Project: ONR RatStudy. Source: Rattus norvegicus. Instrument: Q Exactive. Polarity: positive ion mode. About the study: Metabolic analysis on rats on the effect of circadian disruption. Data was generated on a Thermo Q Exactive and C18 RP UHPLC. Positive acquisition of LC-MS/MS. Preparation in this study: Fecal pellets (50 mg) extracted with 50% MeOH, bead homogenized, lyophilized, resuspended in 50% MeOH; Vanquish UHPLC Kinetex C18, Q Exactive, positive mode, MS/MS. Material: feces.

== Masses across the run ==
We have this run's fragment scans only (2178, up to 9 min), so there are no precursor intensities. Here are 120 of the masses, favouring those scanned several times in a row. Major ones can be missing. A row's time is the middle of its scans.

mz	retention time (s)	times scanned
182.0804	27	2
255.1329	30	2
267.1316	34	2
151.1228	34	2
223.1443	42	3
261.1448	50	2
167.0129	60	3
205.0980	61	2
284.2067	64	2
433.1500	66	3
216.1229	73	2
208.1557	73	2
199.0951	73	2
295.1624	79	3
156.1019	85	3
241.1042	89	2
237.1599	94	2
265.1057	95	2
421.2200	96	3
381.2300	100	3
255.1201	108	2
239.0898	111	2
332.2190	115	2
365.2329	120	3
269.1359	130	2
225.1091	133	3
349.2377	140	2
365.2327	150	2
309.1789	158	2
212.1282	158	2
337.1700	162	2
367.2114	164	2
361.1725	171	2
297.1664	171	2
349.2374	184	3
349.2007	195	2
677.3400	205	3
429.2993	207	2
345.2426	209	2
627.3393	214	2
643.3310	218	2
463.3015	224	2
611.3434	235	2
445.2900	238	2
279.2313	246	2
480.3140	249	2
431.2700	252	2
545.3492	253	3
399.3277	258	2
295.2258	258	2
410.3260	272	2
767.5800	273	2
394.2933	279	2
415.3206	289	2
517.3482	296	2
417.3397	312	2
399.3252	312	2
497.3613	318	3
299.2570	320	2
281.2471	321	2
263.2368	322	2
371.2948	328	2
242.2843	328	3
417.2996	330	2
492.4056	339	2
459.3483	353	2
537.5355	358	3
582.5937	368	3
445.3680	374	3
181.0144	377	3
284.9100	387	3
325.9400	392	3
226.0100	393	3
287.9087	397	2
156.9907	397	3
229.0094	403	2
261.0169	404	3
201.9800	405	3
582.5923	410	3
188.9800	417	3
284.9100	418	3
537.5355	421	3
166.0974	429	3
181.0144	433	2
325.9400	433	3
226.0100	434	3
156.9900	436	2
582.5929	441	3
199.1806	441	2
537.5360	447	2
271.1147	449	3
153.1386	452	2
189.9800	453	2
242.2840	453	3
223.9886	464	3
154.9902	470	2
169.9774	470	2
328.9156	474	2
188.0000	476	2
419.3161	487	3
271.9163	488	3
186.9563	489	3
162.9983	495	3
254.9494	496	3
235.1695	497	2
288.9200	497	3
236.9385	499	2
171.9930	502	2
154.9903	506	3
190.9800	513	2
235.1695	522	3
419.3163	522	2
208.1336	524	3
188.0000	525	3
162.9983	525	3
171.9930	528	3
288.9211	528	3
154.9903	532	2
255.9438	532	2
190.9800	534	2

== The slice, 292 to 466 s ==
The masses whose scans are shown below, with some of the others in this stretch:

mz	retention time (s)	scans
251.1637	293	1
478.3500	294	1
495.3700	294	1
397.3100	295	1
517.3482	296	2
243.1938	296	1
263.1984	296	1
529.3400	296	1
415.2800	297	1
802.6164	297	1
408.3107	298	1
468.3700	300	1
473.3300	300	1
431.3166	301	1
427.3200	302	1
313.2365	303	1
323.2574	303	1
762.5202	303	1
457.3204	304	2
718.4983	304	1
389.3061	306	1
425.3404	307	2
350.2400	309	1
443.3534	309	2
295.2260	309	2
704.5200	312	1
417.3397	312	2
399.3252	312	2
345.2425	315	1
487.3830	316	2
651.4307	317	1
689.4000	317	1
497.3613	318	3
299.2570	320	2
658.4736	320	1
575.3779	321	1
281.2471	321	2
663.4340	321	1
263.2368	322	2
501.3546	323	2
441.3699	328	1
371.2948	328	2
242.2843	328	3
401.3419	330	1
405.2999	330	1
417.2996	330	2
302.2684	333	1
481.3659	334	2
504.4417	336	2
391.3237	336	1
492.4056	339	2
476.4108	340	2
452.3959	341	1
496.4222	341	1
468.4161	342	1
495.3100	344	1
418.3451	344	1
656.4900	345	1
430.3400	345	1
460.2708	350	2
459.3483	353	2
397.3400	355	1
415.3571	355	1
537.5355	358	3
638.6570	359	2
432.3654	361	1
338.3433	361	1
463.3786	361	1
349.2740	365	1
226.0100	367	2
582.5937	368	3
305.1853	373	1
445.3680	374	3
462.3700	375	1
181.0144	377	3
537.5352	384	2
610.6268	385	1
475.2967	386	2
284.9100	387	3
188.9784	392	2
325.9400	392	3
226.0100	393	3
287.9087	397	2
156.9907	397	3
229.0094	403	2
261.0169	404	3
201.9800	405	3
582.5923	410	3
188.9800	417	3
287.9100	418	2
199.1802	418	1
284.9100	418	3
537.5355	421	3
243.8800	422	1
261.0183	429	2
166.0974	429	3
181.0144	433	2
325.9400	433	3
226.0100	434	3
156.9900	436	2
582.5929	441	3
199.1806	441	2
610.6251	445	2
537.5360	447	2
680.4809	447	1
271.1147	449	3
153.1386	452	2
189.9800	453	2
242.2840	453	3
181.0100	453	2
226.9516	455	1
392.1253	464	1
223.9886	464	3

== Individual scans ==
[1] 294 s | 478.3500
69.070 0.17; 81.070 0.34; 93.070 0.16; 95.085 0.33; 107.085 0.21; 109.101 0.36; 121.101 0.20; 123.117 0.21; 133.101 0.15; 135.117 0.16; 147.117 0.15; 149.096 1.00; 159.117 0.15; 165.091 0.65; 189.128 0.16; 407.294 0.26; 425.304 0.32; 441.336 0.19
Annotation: Ion C28H48NO5+, likely [M+NH4]+ of C28H44O5; structure open. Confidence 0.74.
Peak formulas, by exact mass:
m/z 69.070 C5H9+
m/z 81.070 C6H9+
m/z 93.070 C7H9+
m/z 95.085 C7H11+
m/z 107.085 C8H11+
m/z 109.101 C8H13+
m/z 123.117 C9H15+
m/z 133.101 C10H13+
m/z 135.117 C10H15+
m/z 147.117 C11H15+
m/z 149.096 C10H13O+
m/z 159.117 C12H15+
m/z 165.091 C10H13O2+
m/z 189.128 C13H17O+
m/z 407.294 C28H39O2+
m/z 425.304 C28H41O3+

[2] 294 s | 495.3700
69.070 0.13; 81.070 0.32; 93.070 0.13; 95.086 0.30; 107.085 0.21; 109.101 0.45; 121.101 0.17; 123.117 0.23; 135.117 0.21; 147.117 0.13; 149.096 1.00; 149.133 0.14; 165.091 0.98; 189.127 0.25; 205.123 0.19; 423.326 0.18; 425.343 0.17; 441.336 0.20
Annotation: Ion C29H51O6+, likely [M+H]+ of C29H50O6; structure open. Confidence 0.90. Likely class: Prenol lipids.
Peak formulas, by exact mass:
m/z 69.070 C5H9+
m/z 81.070 C6H9+
m/z 93.070 C7H9+
m/z 95.086 C7H11+
m/z 107.085 C8H11+
m/z 109.101 C8H13+
m/z 123.117 C9H15+
m/z 135.117 C10H15+
m/z 147.117 C11H15+
m/z 149.096 C10H13O+
m/z 149.133 C11H17+
m/z 165.091 C10H13O2+
m/z 189.127 C13H17O+
m/z 205.123 C13H17O2+
m/z 423.326 C29H43O2+
m/z 441.336 C29H45O3+

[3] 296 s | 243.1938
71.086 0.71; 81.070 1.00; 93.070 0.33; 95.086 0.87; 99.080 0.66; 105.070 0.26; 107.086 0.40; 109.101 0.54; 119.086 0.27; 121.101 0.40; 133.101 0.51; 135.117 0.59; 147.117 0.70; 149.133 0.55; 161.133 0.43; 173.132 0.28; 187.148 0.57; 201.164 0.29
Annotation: Ion C14H27O3+, likely [M+H]+ of C14H26O3; structure open. Confidence 0.82.
Peak formulas, by exact mass:
m/z 71.086 C5H11+
m/z 81.070 C6H9+
m/z 93.070 C7H9+
m/z 95.086 C7H11+
m/z 99.080 C6H11O+
m/z 105.070 C8H9+
m/z 107.086 C8H11+
m/z 109.101 C8H13+
m/z 119.086 C9H11+
m/z 133.101 C10H13+
m/z 147.117 C11H15+
m/z 149.133 C11H17+
m/z 161.133 C12H17+
m/z 173.132 C13H17+

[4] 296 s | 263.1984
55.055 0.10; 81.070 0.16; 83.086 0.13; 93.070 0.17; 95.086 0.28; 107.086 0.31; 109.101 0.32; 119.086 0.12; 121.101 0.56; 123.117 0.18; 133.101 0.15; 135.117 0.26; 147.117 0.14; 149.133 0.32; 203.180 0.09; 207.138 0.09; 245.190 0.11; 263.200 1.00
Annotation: Composition C17H27O2+; not identified further. Confidence 1.00.
Peak formulas, by exact mass:
m/z 55.055 C4H7+
m/z 81.070 C6H9+
m/z 83.086 C6H11+
m/z 93.070 C7H9+
m/z 95.086 C7H11+
m/z 107.086 C8H11+
m/z 109.101 C8H13+
m/z 119.086 C9H11+
m/z 123.117 C9H15+
m/z 133.101 C10H13+
m/z 135.117 C10H15+
m/z 147.117 C11H15+
m/z 149.133 C11H17+
m/z 203.180 C15H23+
m/z 207.138 C13H19O2+
m/z 245.190 C17H25O+
m/z 263.200 precursor

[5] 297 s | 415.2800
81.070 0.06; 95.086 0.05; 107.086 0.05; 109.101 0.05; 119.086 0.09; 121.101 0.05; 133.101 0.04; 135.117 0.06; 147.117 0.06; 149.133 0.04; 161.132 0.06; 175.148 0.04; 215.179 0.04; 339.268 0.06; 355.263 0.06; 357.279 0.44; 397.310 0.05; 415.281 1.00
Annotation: [M+Na]+ of C24H40O4; probably ChenoDeoxyCholic acid, CC(CCC(=O)O)C1CCC2C3C(O)CC4CC(O)CCC4(C)C3CCC12C or a near isomer. Confidence 0.85. Likely class: Steroids and steroid derivatives.
Peak formulas, by exact mass:
m/z 81.070 C6H9+
m/z 95.086 C7H11+
m/z 107.086 C8H11+
m/z 109.101 C8H13+
m/z 119.086 C9H11+
m/z 133.101 C10H13+
m/z 135.117 C10H15+
m/z 147.117 C11H15+
m/z 149.133 C11H17+
m/z 161.132 C12H17+
m/z 175.148 C13H19+
m/z 215.179 C16H23+
m/z 415.281 precursor

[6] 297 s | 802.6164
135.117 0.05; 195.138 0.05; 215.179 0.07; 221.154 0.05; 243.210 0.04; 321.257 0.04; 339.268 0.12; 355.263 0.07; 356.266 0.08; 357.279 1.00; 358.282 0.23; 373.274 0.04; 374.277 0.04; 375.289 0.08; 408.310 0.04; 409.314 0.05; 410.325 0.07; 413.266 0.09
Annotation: Comes out with scan 5, and the two masses fit one molecule, C24H40O4, as [M+Na]+ there and [2M+NH4]+ here. So this ion is probably C48H84NO8+.
Peak formulas, by exact mass:
m/z 135.117 C10H15+
m/z 195.138 C12H19O2+
m/z 215.179 C16H23+
m/z 221.154 C14H21O2+
m/z 243.210 C18H27+
m/z 321.257 C24H33+
m/z 339.268 C24H35O+
m/z 355.263 C24H35O2+
m/z 357.279 C24H37O2+
m/z 373.274 C24H37O3+
m/z 375.289 C24H39O3+
m/z 408.310 C24H42NO4+
m/z 409.314 C21H45O7+
m/z 410.325 C24H44NO4+
m/z 413.266 C26H37O4+

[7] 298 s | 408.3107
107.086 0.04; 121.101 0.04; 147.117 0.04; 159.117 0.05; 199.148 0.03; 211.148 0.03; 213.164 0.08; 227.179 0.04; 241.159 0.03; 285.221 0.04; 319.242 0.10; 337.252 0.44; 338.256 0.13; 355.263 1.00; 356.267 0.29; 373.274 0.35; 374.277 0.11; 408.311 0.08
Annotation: Composition C24H42NO4+; not identified further. Confidence 1.00.
Peak formulas, by exact mass:
m/z 159.117 C12H15+
m/z 213.164 C16H21+
m/z 319.242 C24H31+
m/z 337.252 C24H33O+
m/z 355.263 C24H35O2+
m/z 373.274 C24H37O3+
m/z 408.311 precursor

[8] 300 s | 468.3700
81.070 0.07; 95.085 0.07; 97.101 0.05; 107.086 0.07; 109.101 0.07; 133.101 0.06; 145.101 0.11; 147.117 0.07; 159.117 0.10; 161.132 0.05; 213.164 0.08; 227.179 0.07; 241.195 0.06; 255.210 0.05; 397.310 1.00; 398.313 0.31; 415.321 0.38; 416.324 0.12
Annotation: [M+NH4]+ of trihydroxycholestanoic acid (C27H46O5); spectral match. CC(CCCC(C)C1CCC2C3C(O)CC4CC(O)CCC4(C)C3CC(O)C12C)C(=O)O No standard was run, so an isomer is possible.
Peak formulas, by exact mass:
m/z 81.070 C6H9+
m/z 95.085 C7H11+
m/z 97.101 C7H13+
m/z 107.086 C8H11+
m/z 109.101 C8H13+
m/z 133.101 C10H13+
m/z 145.101 C11H13+
m/z 147.117 C11H15+
m/z 159.117 C12H15+
m/z 161.132 C12H17+
m/z 213.164 C16H21+
m/z 227.179 C17H23+
m/z 241.195 C18H25+
m/z 255.210 C19H27+
m/z 397.310 C27H41O2+
m/z 415.321 C27H43O3+

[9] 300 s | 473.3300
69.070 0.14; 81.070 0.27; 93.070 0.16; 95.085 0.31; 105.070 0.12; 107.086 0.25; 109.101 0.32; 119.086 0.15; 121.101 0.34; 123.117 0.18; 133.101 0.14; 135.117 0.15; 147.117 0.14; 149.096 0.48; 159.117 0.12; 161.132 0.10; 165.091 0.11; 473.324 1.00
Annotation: Ion C29H45O5+, likely [M+H]+ of C29H44O5; structure open. Confidence 0.86.
Peak formulas, by exact mass:
m/z 69.070 C5H9+
m/z 81.070 C6H9+
m/z 93.070 C7H9+
m/z 95.085 C7H11+
m/z 105.070 C8H9+
m/z 107.086 C8H11+
m/z 109.101 C8H13+
m/z 119.086 C9H11+
m/z 123.117 C9H15+
m/z 133.101 C10H13+
m/z 135.117 C10H15+
m/z 147.117 C11H15+
m/z 149.096 C10H13O+
m/z 159.117 C12H15+
m/z 161.132 C12H17+
m/z 165.091 C10H13O2+
m/z 473.324 precursor

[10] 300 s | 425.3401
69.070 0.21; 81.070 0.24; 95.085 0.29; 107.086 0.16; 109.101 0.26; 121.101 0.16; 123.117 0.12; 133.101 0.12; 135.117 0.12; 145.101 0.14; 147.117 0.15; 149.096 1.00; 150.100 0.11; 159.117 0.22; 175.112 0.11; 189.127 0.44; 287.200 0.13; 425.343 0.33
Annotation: Composition C29H45O2+; not identified further. Confidence 1.00. Likely class: Prenol lipids.
Peak formulas, by exact mass:
m/z 69.070 C5H9+
m/z 81.070 C6H9+
m/z 95.085 C7H11+
m/z 107.086 C8H11+
m/z 109.101 C8H13+
m/z 123.117 C9H15+
m/z 133.101 C10H13+
m/z 135.117 C10H15+
m/z 145.101 C11H13+
m/z 147.117 C11H15+
m/z 149.096 C10H13O+
m/z 159.117 C12H15+
m/z 175.112 C12H15O+
m/z 189.127 C13H17O+
m/z 287.200 C19H27O2+
m/z 425.343 precursor

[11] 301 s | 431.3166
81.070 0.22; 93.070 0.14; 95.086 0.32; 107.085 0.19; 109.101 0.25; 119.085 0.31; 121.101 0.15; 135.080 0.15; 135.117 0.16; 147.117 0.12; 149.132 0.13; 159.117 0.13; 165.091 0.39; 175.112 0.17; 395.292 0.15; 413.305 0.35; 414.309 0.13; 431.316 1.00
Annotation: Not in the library, but it fragments like Ergosterol peroxide (CC(C)C(C)C=CC(C)C1CCC2C1(C)CCC1C23C=CC2(CC(O)CCC12C)OO3) offset by +1.9793 = +O -CH2. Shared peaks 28, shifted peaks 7. So [M+H]+ of C27H42O4. Treat the relationship as a lead only.
Peak formulas, by exact mass:
m/z 81.070 C6H9+
m/z 93.070 C7H9+
m/z 95.086 C7H11+
m/z 107.085 C8H11+
m/z 109.101 C8H13+
m/z 119.085 C9H11+
m/z 135.080 C9H11O+
m/z 135.117 C10H15+
m/z 147.117 C11H15+
m/z 149.132 C11H17+
m/z 159.117 C12H15+
m/z 175.112 C12H15O+
m/z 395.292 C27H39O2+
m/z 413.305 C27H41O3+
m/z 431.316 precursor

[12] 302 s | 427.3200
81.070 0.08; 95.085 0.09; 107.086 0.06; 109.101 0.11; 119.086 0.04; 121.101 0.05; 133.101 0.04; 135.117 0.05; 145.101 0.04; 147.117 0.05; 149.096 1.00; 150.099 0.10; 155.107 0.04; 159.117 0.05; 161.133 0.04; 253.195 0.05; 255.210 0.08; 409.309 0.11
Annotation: Composition C28H43O3+; not identified further. Confidence 1.00.
Peak formulas, by exact mass:
m/z 81.070 C6H9+
m/z 95.085 C7H11+
m/z 107.086 C8H11+
m/z 109.101 C8H13+
m/z 135.117 C10H15+
m/z 145.101 C11H13+
m/z 147.117 C11H15+
m/z 149.096 C10H13O+
m/z 159.117 C12H15+
m/z 161.133 C12H17+
m/z 253.195 C19H25+
m/z 255.210 C19H27+
m/z 409.309 C28H41O2+

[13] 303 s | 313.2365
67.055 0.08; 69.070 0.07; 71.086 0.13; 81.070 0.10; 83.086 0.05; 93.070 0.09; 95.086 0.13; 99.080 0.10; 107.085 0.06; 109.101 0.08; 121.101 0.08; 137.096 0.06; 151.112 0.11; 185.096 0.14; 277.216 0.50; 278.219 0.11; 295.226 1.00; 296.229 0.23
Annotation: Ion C18H33O4+, likely [M+H]+ of C18H32O4; structure open. Confidence 0.81.
Peak formulas, by exact mass:
m/z 67.055 C5H7+
m/z 69.070 C5H9+
m/z 71.086 C5H11+
m/z 81.070 C6H9+
m/z 83.086 C6H11+
m/z 93.070 C7H9+
m/z 95.086 C7H11+
m/z 99.080 C6H11O+
m/z 107.085 C8H11+
m/z 109.101 C8H13+
m/z 137.096 C9H13O+
m/z 151.112 C10H15O+
m/z 277.216 C18H29O2+
m/z 295.226 C18H31O3+

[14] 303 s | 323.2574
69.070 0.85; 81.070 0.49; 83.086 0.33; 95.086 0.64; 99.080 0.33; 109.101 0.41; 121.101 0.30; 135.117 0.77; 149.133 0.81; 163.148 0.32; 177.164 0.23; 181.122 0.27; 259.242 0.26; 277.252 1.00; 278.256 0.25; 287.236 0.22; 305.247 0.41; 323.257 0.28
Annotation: Ion C20H35O3+, likely [M+H]+ of C20H34O3; structure open. Confidence 0.87. Likely class: Prenol lipids.
Chance of each structure for C20H34O3 [M+H]+:
Imbricatolic Acid, C=C1CCC2C(C)(C(=O)O)CCCC2(C)C1CCC(C)CCO (13%)
something else (87%)
Peak formulas, by exact mass:
m/z 69.070 C5H9+
m/z 81.070 C6H9+
m/z 83.086 C6H11+
m/z 95.086 C7H11+
m/z 99.080 C6H11O+
m/z 109.101 C8H13+
m/z 135.117 C10H15+
m/z 149.133 C11H17+
m/z 163.148 C12H19+
m/z 177.164 C13H21+
m/z 181.122 C11H17O2+
m/z 259.242 C19H31+
m/z 277.252 C19H33O+
m/z 287.236 C20H31O+
m/z 305.247 C20H33O2+
m/z 323.257 precursor

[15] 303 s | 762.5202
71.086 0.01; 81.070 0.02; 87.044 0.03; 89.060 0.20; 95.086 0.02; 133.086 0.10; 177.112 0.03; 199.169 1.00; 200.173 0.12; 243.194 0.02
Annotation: [M+NH4]+ of C36H72O15, probably CCCCCCCCCC(=O)OCCOCCOCCOCCOCCOCCOCCOCCOCCOCCOCCOCCOCCO. Confidence 0.73. Likely class: Fatty Acyls.
Chance of each structure for C36H72O15 [M+NH4]+:
CCCCCCCCCC(=O)OCCOCCOCCOCCOCCOCCOCCOCCOCCOCCOCCOCCOCCO (73%)
something else (27%)
Peak formulas, by exact mass:
m/z 89.060 C4H9O2+
m/z 133.086 C6H13O3+
m/z 199.169 C12H23O2+

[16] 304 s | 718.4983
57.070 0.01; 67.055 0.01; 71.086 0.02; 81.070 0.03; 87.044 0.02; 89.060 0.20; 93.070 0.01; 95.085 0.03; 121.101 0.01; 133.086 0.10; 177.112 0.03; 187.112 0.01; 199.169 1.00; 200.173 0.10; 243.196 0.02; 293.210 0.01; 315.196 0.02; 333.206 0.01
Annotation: [M+NH4]+ of C34H68O14; best candidate, uncertain: CCCCCCCCCC(=O)OCCOCCOCCOCCOCCOCCOCCOCCOCCOCCOCCOCCO. Confidence 0.61. Likely class: Fatty Acyls.
Chance of each structure for C34H68O14 [M+NH4]+:
CCCCCCCCCC(=O)OCCOCCOCCOCCOCCOCCOCCOCCOCCOCCOCCOCCO (61%)
something else (39%)
Peak formulas, by exact mass:
m/z 89.060 C4H9O2+
m/z 133.086 C6H13O3+
m/z 199.169 C12H23O2+

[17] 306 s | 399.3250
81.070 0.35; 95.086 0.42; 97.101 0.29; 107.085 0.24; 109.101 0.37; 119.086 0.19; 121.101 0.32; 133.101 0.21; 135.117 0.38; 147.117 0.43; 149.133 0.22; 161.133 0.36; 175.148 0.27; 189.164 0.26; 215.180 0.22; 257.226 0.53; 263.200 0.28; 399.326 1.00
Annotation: Composition C27H43O2+; not identified further. Confidence 1.00. Likely class: Steroids and steroid derivatives.
Peak formulas, by exact mass:
m/z 81.070 C6H9+
m/z 95.086 C7H11+
m/z 97.101 C7H13+
m/z 107.085 C8H11+
m/z 109.101 C8H13+
m/z 119.086 C9H11+
m/z 133.101 C10H13+
m/z 135.117 C10H15+
m/z 147.117 C11H15+
m/z 149.133 C11H17+
m/z 161.133 C12H17+
m/z 175.148 C13H19+
m/z 189.164 C14H21+
m/z 215.180 C16H23+
m/z 257.226 C19H29+
m/z 263.200 C17H27O2+
m/z 399.326 precursor

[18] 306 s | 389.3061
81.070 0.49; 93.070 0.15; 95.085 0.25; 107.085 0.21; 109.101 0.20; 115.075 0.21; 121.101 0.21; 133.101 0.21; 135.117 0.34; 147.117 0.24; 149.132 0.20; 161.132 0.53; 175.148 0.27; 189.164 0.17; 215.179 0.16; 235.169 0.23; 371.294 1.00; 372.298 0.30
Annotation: Composition C25H41O3+; not identified further. Confidence 1.00. Likely class: Steroids and steroid derivatives.
Peak formulas, by exact mass:
m/z 81.070 C6H9+
m/z 93.070 C7H9+
m/z 95.085 C7H11+
m/z 107.085 C8H11+
m/z 109.101 C8H13+
m/z 115.075 C6H11O2+
m/z 133.101 C10H13+
m/z 135.117 C10H15+
m/z 147.117 C11H15+
m/z 149.132 C11H17+
m/z 161.132 C12H17+
m/z 175.148 C13H19+
m/z 189.164 C14H21+
m/z 215.179 C16H23+
m/z 235.169 C15H23O2+
m/z 371.294 C25H39O2+

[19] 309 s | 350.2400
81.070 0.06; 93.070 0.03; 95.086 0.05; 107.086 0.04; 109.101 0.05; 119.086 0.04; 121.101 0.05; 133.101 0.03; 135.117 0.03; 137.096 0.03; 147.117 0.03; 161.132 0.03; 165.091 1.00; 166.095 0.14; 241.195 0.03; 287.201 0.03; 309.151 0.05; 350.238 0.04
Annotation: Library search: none. Formula: undetermined. Small ions: 95.086 C7H11+, 81.070 C6H9+.

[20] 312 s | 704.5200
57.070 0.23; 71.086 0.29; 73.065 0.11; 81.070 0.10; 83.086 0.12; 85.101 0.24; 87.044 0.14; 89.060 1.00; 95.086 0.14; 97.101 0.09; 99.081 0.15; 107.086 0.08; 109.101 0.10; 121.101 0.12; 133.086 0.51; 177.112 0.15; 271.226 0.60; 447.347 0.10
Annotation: Ion C34H74NO13+, likely [M+NH4]+ of C34H70O13; structure open. A better scan would help confirm this. Confidence 0.73.
Chance of each structure for C34H70O13 [M+NH4]+:
CCCCCCCCCCOCCOCCOCCOCCOCCOCCOCCOCCOCCOCCOCCOCCO (38%)
something else (62%)
Peak formulas, by exact mass:
m/z 57.070 C4H9+
m/z 71.086 C5H11+
m/z 73.065 C4H9O+
m/z 81.070 C6H9+
m/z 83.086 C6H11+
m/z 85.101 C6H13+
m/z 87.044 C4H7O2+
m/z 89.060 C4H9O2+
m/z 95.086 C7H11+
m/z 97.101 C7H13+
m/z 99.081 C6H11O+
m/z 107.086 C8H11+
m/z 109.101 C8H13+
m/z 133.086 C6H13O3+
m/z 177.112 C8H17O4+
m/z 271.226 C16H31O3+

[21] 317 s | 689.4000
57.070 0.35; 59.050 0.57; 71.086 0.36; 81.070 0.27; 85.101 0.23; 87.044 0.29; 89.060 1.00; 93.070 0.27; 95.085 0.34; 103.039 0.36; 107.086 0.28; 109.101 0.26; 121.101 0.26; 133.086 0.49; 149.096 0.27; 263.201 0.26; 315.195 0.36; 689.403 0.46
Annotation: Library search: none. Formula: undetermined. Small ions: 109.101 C8H13+, 107.086 C8H11+, 103.039 C4H7O3+, 95.085 C7H11+, 93.070 C7H9+, 89.060 C4H9O2+, 87.044 C4H7O2+, 85.101 C6H13+, 81.070 C6H9+, 71.086 C5H11+, 59.050 C3H7O+, 57.070 C4H9+. Often a marker: 89.060 (polyethylene glycol unit); isomers are possible.

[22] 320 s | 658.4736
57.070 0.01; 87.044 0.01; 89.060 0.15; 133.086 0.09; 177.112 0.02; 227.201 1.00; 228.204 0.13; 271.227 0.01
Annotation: Tentatively CCCCCCCCCCCC(=O)OCCOCCOCCOCCOCCOCCOCCOCCOCCOCCO or a related isomer (C32H64O12, [M+NH4]+). Confidence 0.69. Likely class: Fatty Acyls.
Peak formulas, by exact mass:
m/z 89.060 C4H9O2+
m/z 133.086 C6H13O3+
m/z 227.201 C14H27O2+

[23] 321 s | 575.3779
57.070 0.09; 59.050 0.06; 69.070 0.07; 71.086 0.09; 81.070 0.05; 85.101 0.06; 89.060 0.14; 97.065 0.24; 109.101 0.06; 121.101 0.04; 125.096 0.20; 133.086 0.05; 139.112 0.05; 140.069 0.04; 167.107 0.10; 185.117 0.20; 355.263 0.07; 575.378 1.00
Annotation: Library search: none. Formula: undetermined. Small ions: 139.112 C9H15O+, 109.101 C8H13+, 89.060 C4H9O2+, 85.101 C6H13+, 81.070 C6H9+, 71.086 C5H11+, 69.070 C5H9+, 59.050 C3H7O+, 57.070 C4H9+. Often a marker: 89.060 (polyethylene glycol unit); isomers are possible.

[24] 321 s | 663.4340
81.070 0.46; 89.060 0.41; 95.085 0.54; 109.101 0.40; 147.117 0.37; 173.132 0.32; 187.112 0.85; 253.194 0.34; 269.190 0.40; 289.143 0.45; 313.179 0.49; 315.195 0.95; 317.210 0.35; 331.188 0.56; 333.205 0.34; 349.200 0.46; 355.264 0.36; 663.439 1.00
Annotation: Elutes with scan 22, and the two masses fit one molecule, C32H64O12, as [M+NH4]+ there and [M+Na]+ here. Going by this scan only: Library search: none. Formula: undetermined. Small ions: 173.132 C13H17+, 147.117 C11H15+, 109.101 C8H13+, 95.085 C7H11+, 89.060 C4H9O2+, 81.070 C6H9+. Often a marker: 89.060 (polyethylene glycol unit); isomers are possible.

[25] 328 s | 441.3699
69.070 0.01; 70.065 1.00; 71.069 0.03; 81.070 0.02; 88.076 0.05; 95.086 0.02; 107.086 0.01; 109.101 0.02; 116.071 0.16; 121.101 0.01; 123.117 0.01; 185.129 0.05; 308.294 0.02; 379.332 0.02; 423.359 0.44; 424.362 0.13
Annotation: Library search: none. Tentative formulas, best first: C25H49N2O4+, score 0.88. Top candidate: [M+H]+ of C25H48N2O4. If C25H49N2O4+: fragment formulas: 423.359 C25H47N2O3+, 185.129 C9H17N2O2+, 116.071 C5H10NO2+, 88.076 C4H10NO+, 70.065 C4H8N+. Mass differences fit H2O to 423.359.

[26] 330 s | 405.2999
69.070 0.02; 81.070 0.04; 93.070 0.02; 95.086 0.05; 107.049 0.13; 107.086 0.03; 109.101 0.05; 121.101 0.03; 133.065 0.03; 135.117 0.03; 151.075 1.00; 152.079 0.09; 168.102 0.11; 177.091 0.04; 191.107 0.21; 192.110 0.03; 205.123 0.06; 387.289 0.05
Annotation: Tentatively 11'-Carboxy-gamma-chromanol, Cc1c(O)cc2c(c1C)OC(C)(CCCC(C)CCCC(C)CCC(=O)O)CC2 or a related isomer (C25H40O4, [M+H]+). Confidence 0.68.
Peak formulas, by exact mass:
m/z 81.070 C6H9+
m/z 95.086 C7H11+
m/z 107.049 C7H7O+
m/z 109.101 C8H13+
m/z 151.075 C9H11O2+
m/z 191.107 C12H15O2+
m/z 205.123 C13H17O2+
m/z 387.289 C25H39O3+

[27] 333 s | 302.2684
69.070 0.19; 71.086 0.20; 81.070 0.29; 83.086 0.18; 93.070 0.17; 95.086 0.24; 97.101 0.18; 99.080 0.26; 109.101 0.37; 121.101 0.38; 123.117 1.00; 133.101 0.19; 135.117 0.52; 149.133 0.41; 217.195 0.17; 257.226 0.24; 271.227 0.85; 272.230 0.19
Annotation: Tentative composition C17H36NO3+. Confidence 0.70.
Peak formulas, by exact mass:
m/z 69.070 C5H9+
m/z 71.086 C5H11+
m/z 81.070 C6H9+
m/z 83.086 C6H11+
m/z 93.070 C7H9+
m/z 95.086 C7H11+
m/z 97.101 C7H13+
m/z 99.080 C6H11O+
m/z 109.101 C8H13+
m/z 123.117 C9H15+
m/z 133.101 C10H13+
m/z 135.117 C10H15+
m/z 149.133 C11H17+
m/z 217.195 C16H25+
m/z 271.227 C16H31O3+

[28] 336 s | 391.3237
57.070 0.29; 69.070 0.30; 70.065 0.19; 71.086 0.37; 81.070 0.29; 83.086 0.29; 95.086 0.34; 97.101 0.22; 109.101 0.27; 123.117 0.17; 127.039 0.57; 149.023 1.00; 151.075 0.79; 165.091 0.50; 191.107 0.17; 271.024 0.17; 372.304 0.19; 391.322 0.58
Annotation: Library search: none. Formula: undetermined. Small ions: 123.117 C9H15+, 109.101 C8H13+, 97.101 C7H13+, 95.086 C7H11+, 83.086 C6H11+, 81.070 C6H9+, 71.086 C5H11+, 70.065 C4H8N+, 69.070 C5H9+, 57.070 C4H9+. Often a marker: 70.065 (proline immonium); isomers are possible.

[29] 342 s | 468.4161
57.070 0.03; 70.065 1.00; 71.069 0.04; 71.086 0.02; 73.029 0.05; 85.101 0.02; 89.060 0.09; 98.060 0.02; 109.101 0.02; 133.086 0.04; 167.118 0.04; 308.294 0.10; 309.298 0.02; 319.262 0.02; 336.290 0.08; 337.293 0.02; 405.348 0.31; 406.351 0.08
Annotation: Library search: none. Tentative formulas, best first: C27H54N3O3+, score 0.29. Small ions: 89.060 C4H9O2+, 73.029 C3H5O2+, 70.065 C4H8N+. Often a marker: 70.065 (proline immonium); isomers are possible.

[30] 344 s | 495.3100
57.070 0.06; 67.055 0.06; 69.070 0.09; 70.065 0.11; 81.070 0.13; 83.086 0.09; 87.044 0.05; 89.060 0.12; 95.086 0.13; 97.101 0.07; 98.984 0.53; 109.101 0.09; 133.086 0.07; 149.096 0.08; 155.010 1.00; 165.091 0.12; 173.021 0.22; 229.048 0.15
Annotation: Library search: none. Formula: undetermined. Small ions: 109.101 C8H13+, 97.101 C7H13+, 95.086 C7H11+, 89.060 C4H9O2+, 83.086 C6H11+, 81.070 C6H9+, 70.065 C4H8N+, 69.070 C5H9+, 67.055 C5H7+, 57.070 C4H9+.

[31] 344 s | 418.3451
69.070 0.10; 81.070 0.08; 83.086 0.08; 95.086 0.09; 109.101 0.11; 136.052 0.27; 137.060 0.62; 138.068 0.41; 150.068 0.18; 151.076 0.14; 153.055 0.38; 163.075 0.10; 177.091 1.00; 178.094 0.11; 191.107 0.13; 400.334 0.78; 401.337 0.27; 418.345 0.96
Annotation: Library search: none. Formula: undetermined. Mass differences fit H2O to 400.334. Small ions: 109.101 C8H13+, 95.086 C7H11+, 83.086 C6H11+, 81.070 C6H9+, 69.070 C5H9+.

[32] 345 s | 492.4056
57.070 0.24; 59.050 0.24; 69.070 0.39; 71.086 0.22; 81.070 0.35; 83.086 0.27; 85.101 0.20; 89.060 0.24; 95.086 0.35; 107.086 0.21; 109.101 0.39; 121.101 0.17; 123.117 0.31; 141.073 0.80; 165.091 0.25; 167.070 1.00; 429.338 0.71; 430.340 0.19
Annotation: Ion C30H54NO4+, likely [M+NH4]+ of C30H50O4; structure open. A better scan would help confirm this. Confidence 0.75.
Peak formulas, by exact mass:
m/z 57.070 C4H9+
m/z 59.050 C3H7O+
m/z 69.070 C5H9+
m/z 71.086 C5H11+
m/z 81.070 C6H9+
m/z 83.086 C6H11+
m/z 85.101 C6H13+
m/z 95.086 C7H11+
m/z 107.086 C8H11+
m/z 109.101 C8H13+
m/z 123.117 C9H15+
m/z 165.091 C10H13O2+
m/z 167.070 C9H11O3+
m/z 429.338 C28H45O3+

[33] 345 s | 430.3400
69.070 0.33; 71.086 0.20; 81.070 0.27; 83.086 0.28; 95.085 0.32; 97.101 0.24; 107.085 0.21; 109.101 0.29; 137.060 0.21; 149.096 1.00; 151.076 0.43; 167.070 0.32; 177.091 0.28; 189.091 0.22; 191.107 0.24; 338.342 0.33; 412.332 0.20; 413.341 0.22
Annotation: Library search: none. Tentative formulas, best first: C26H44N3O2+, score 0.15. Mass differences fit H2O to 412.332. Small ions: 109.101 C8H13+, 107.085 C8H11+, 97.101 C7H13+, 95.085 C7H11+, 83.086 C6H11+, 81.070 C6H9+, 71.086 C5H11+, 69.070 C5H9+.

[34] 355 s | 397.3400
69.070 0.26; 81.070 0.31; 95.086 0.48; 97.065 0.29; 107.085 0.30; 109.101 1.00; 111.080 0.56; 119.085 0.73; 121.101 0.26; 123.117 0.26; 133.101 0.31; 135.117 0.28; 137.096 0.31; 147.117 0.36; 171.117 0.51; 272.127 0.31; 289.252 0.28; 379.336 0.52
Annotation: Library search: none. Tentative formulas, best first: C23H45N2O3+, score 0.16. Small ions: 171.117 C13H15+, 147.117 C11H15+, 135.117 C10H15+, 133.101 C10H13+, 123.117 C9H15+, 119.085 C9H11+, 109.101 C8H13+, 107.085 C8H11+, 95.086 C7H11+, 81.070 C6H9+, 69.070 C5H9+.

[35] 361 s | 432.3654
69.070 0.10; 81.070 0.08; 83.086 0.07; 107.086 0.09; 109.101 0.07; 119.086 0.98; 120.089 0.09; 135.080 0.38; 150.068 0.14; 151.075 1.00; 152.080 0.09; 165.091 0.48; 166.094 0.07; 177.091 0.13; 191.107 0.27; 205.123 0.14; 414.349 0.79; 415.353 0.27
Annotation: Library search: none. Formula: undetermined. Small ions: 119.086 C9H11+, 109.101 C8H13+, 107.086 C8H11+, 83.086 C6H11+, 81.070 C6H9+, 69.070 C5H9+.

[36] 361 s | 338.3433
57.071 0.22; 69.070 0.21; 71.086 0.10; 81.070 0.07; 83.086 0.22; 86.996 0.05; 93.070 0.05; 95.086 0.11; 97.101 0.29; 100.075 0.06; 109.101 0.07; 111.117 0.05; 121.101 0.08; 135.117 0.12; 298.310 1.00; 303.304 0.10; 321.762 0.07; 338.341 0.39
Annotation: Composition C22H44NO+; not identified further. Confidence 0.99.
Peak formulas, by exact mass:
m/z 57.071 C4H9+
m/z 69.070 C5H9+
m/z 71.086 C5H11+
m/z 81.070 C6H9+
m/z 83.086 C6H11+
m/z 93.070 C7H9+
m/z 95.086 C7H11+
m/z 97.101 C7H13+
m/z 100.075 C5H10NO+
m/z 109.101 C8H13+
m/z 111.117 C8H15+
m/z 135.117 C10H15+
m/z 298.310 C19H40NO+
m/z 303.304 C22H39+
m/z 338.341 precursor

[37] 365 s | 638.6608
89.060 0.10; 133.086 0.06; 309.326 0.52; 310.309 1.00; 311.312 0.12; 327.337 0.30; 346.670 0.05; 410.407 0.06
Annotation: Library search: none. Formula: undetermined. Small ions: 133.086 C6H13O3+, 89.060 C4H9O2+.

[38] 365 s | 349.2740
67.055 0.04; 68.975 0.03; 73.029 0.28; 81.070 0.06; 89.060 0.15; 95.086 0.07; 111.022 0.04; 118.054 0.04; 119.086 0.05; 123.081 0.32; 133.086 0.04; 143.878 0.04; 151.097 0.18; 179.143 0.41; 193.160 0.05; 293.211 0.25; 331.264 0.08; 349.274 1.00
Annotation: Ion C22H37O3+, likely [M+H]+ of C22H36O3; structure open. Confidence 0.81.
Chance of each structure for C22H36O3 [M+H]+:
12,15-Epoxy-13,14-dimethyleicosa-10,12,14-trienoic acid, CCCCCc1oc(C=CCCCCCCCCC(=O)O)c(C)c1C (39%)
something else (61%)
Peak formulas, by exact mass:
m/z 67.055 C5H7+
m/z 73.029 C3H5O2+
m/z 81.070 C6H9+
m/z 95.086 C7H11+
m/z 119.086 C9H11+
m/z 123.081 C8H11O+
m/z 179.143 C12H19O+
m/z 193.160 C13H21O+
m/z 293.211 C18H29O3+
m/z 331.264 C22H35O2+
m/z 349.274 precursor

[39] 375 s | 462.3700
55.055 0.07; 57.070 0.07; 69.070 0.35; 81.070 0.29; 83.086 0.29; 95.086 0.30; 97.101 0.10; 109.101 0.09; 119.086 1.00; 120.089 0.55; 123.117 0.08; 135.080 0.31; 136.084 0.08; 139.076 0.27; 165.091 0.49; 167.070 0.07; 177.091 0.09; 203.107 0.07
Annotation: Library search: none. Tentative formulas, best first: C27H48N3O3+, score 0.12. Small ions: 123.117 C9H15+, 119.086 C9H11+, 109.101 C8H13+, 97.101 C7H13+, 95.086 C7H11+, 83.086 C6H11+, 81.070 C6H9+, 69.070 C5H9+, 57.070 C4H9+, 55.055 C4H7+.

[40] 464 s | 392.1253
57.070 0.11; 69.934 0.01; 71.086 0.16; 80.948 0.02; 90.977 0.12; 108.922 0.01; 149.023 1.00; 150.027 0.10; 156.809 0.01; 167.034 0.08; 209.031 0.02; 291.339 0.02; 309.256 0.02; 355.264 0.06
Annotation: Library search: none. Tentative formulas, best first: C16H21F3N3O3S+, score 0.21. Small ions: 71.086 C5H11+, 57.070 C4H9+.

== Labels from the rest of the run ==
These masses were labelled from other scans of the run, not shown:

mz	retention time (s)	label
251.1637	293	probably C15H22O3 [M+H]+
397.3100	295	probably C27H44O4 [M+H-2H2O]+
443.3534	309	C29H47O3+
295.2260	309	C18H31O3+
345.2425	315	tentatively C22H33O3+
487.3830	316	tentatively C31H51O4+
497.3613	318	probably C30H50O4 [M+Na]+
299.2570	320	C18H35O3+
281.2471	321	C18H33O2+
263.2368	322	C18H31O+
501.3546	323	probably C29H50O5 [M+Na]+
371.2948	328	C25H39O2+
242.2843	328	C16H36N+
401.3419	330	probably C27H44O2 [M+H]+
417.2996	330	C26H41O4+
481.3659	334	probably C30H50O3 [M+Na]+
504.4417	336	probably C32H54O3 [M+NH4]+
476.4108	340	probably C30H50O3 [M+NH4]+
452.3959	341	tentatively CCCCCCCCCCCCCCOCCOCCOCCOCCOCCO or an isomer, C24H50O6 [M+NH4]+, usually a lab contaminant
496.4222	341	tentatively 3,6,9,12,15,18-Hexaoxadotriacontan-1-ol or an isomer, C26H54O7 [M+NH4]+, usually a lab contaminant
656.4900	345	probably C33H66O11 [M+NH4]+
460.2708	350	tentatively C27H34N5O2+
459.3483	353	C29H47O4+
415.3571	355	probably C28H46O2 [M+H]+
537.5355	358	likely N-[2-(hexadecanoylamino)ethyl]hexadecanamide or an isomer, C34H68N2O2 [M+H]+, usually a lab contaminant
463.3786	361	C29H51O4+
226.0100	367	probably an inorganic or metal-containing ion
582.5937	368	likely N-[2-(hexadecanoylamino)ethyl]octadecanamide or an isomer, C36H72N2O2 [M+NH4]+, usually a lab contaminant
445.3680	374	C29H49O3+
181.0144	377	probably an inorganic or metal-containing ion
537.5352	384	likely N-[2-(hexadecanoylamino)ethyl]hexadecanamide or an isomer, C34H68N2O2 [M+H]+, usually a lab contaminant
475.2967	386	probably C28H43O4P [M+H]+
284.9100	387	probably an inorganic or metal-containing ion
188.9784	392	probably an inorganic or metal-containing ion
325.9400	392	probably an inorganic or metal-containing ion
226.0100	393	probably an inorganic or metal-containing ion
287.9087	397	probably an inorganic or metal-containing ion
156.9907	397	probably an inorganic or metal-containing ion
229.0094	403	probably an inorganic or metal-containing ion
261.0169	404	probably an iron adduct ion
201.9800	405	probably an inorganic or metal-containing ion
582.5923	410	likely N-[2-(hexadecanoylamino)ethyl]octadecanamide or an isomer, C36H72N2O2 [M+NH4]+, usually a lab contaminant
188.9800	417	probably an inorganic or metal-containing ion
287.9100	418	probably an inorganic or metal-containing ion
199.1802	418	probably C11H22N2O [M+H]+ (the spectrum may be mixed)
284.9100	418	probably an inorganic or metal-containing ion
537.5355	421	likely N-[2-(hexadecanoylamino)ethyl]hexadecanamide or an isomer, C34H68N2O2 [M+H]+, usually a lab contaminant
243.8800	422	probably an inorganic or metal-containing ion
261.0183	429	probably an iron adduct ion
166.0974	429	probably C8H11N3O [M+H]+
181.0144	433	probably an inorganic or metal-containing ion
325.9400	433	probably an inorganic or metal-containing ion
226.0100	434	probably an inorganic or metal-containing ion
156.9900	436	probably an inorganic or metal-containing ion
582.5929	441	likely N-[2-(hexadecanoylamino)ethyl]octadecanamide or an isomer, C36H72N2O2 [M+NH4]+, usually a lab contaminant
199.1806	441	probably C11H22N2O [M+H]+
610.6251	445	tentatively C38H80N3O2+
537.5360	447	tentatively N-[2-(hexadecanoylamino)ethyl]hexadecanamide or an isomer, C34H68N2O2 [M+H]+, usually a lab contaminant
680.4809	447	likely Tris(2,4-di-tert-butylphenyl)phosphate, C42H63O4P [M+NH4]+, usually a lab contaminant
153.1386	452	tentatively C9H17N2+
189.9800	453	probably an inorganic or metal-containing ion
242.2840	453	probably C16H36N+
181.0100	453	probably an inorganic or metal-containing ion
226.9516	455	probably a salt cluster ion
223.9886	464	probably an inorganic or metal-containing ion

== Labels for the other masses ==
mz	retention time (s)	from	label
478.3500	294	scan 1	probably C28H44O5 [M+NH4]+
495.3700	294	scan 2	probably C29H50O6 [M+H]+
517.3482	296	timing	probably [M+Na]+ of the molecule that gives 495.3700 (C29H50O6)
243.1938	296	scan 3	probably C14H26O3 [M+H]+
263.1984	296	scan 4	C17H27O2+
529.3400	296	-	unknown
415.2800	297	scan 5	likely ChenoDeoxyCholic acid or an isomer, C24H40O4 [M+Na]+
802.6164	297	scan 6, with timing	probably [2M+NH4]+ of the molecule that gives 415.2800 (likely ChenoDeoxyCholic acid or an isomer)
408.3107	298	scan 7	C24H42NO4+
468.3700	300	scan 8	putatively trihydroxycholestanoic acid, C27H46O5 [M+NH4]+
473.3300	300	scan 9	probably C29H44O5 [M+H]+
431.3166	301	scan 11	probably C27H42O4 [M+H]+
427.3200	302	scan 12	C28H43O3+
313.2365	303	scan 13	probably C18H32O4 [M+H]+
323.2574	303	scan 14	probably C20H34O3 [M+H]+
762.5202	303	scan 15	likely CCCCCCCCCC(=O)OCCOCCOCCOCCOCCOCCOCCOCCOCCOCCOCCOCCOCCO, C36H72O15 [M+NH4]+, usually a lab contaminant
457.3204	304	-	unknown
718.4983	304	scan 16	tentatively CCCCCCCCCC(=O)OCCOCCOCCOCCOCCOCCOCCOCCOCCOCCOCCOCCO, C34H68O14 [M+NH4]+, usually a lab contaminant
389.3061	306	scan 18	C25H41O3+
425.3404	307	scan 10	C29H45O2+
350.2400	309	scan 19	unknown
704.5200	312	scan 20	probably C34H70O13 [M+NH4]+
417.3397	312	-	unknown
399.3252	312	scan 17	C27H43O2+
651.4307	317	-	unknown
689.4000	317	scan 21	unknown
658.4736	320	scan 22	tentatively CCCCCCCCCCCC(=O)OCCOCCOCCOCCOCCOCCOCCOCCOCCOCCO or an isomer, C32H64O12 [M+NH4]+, usually a lab contaminant
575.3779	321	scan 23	unknown
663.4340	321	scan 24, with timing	probably [M+Na]+ of the molecule that gives 658.4736 (C32H64O12), usually a lab contaminant
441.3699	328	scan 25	unknown
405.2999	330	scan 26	tentatively 11'-Carboxy-gamma-chromanol or an isomer, C25H40O4 [M+H]+
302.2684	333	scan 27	tentatively C17H36NO3+
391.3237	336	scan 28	unknown
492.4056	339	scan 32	probably C30H50O4 [M+NH4]+
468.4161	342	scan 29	unknown
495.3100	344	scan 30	unknown
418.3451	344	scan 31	unknown
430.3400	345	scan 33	unknown
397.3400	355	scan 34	unknown
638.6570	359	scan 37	unknown
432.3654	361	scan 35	unknown
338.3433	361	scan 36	C22H44NO+
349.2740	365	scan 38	probably C22H36O3 [M+H]+
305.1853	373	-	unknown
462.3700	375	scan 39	unknown
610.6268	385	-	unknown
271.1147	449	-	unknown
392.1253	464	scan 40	unknown

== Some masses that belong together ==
- At 294 s, 2 masses probably come from one molecule, C29H50O6: 495.3700 [M+H]+ and 517.3482 [M+Na]+.
- At 297 s, 2 masses probably come from one molecule, likely ChenoDeoxyCholic acid or an isomer (C24H40O4): 415.2800 [M+Na]+ and 802.6164 [2M+NH4]+.
- At 320 s, 2 masses probably come from one molecule, tentatively CCCCCCCCCCCC(=O)OCCOCCOCCOCCOCCOCCOCCOCCOCCOCCO or an isomer (C32H64O12), usually a lab contaminant: 658.4736 [M+NH4]+ and 663.4340 [M+Na]+.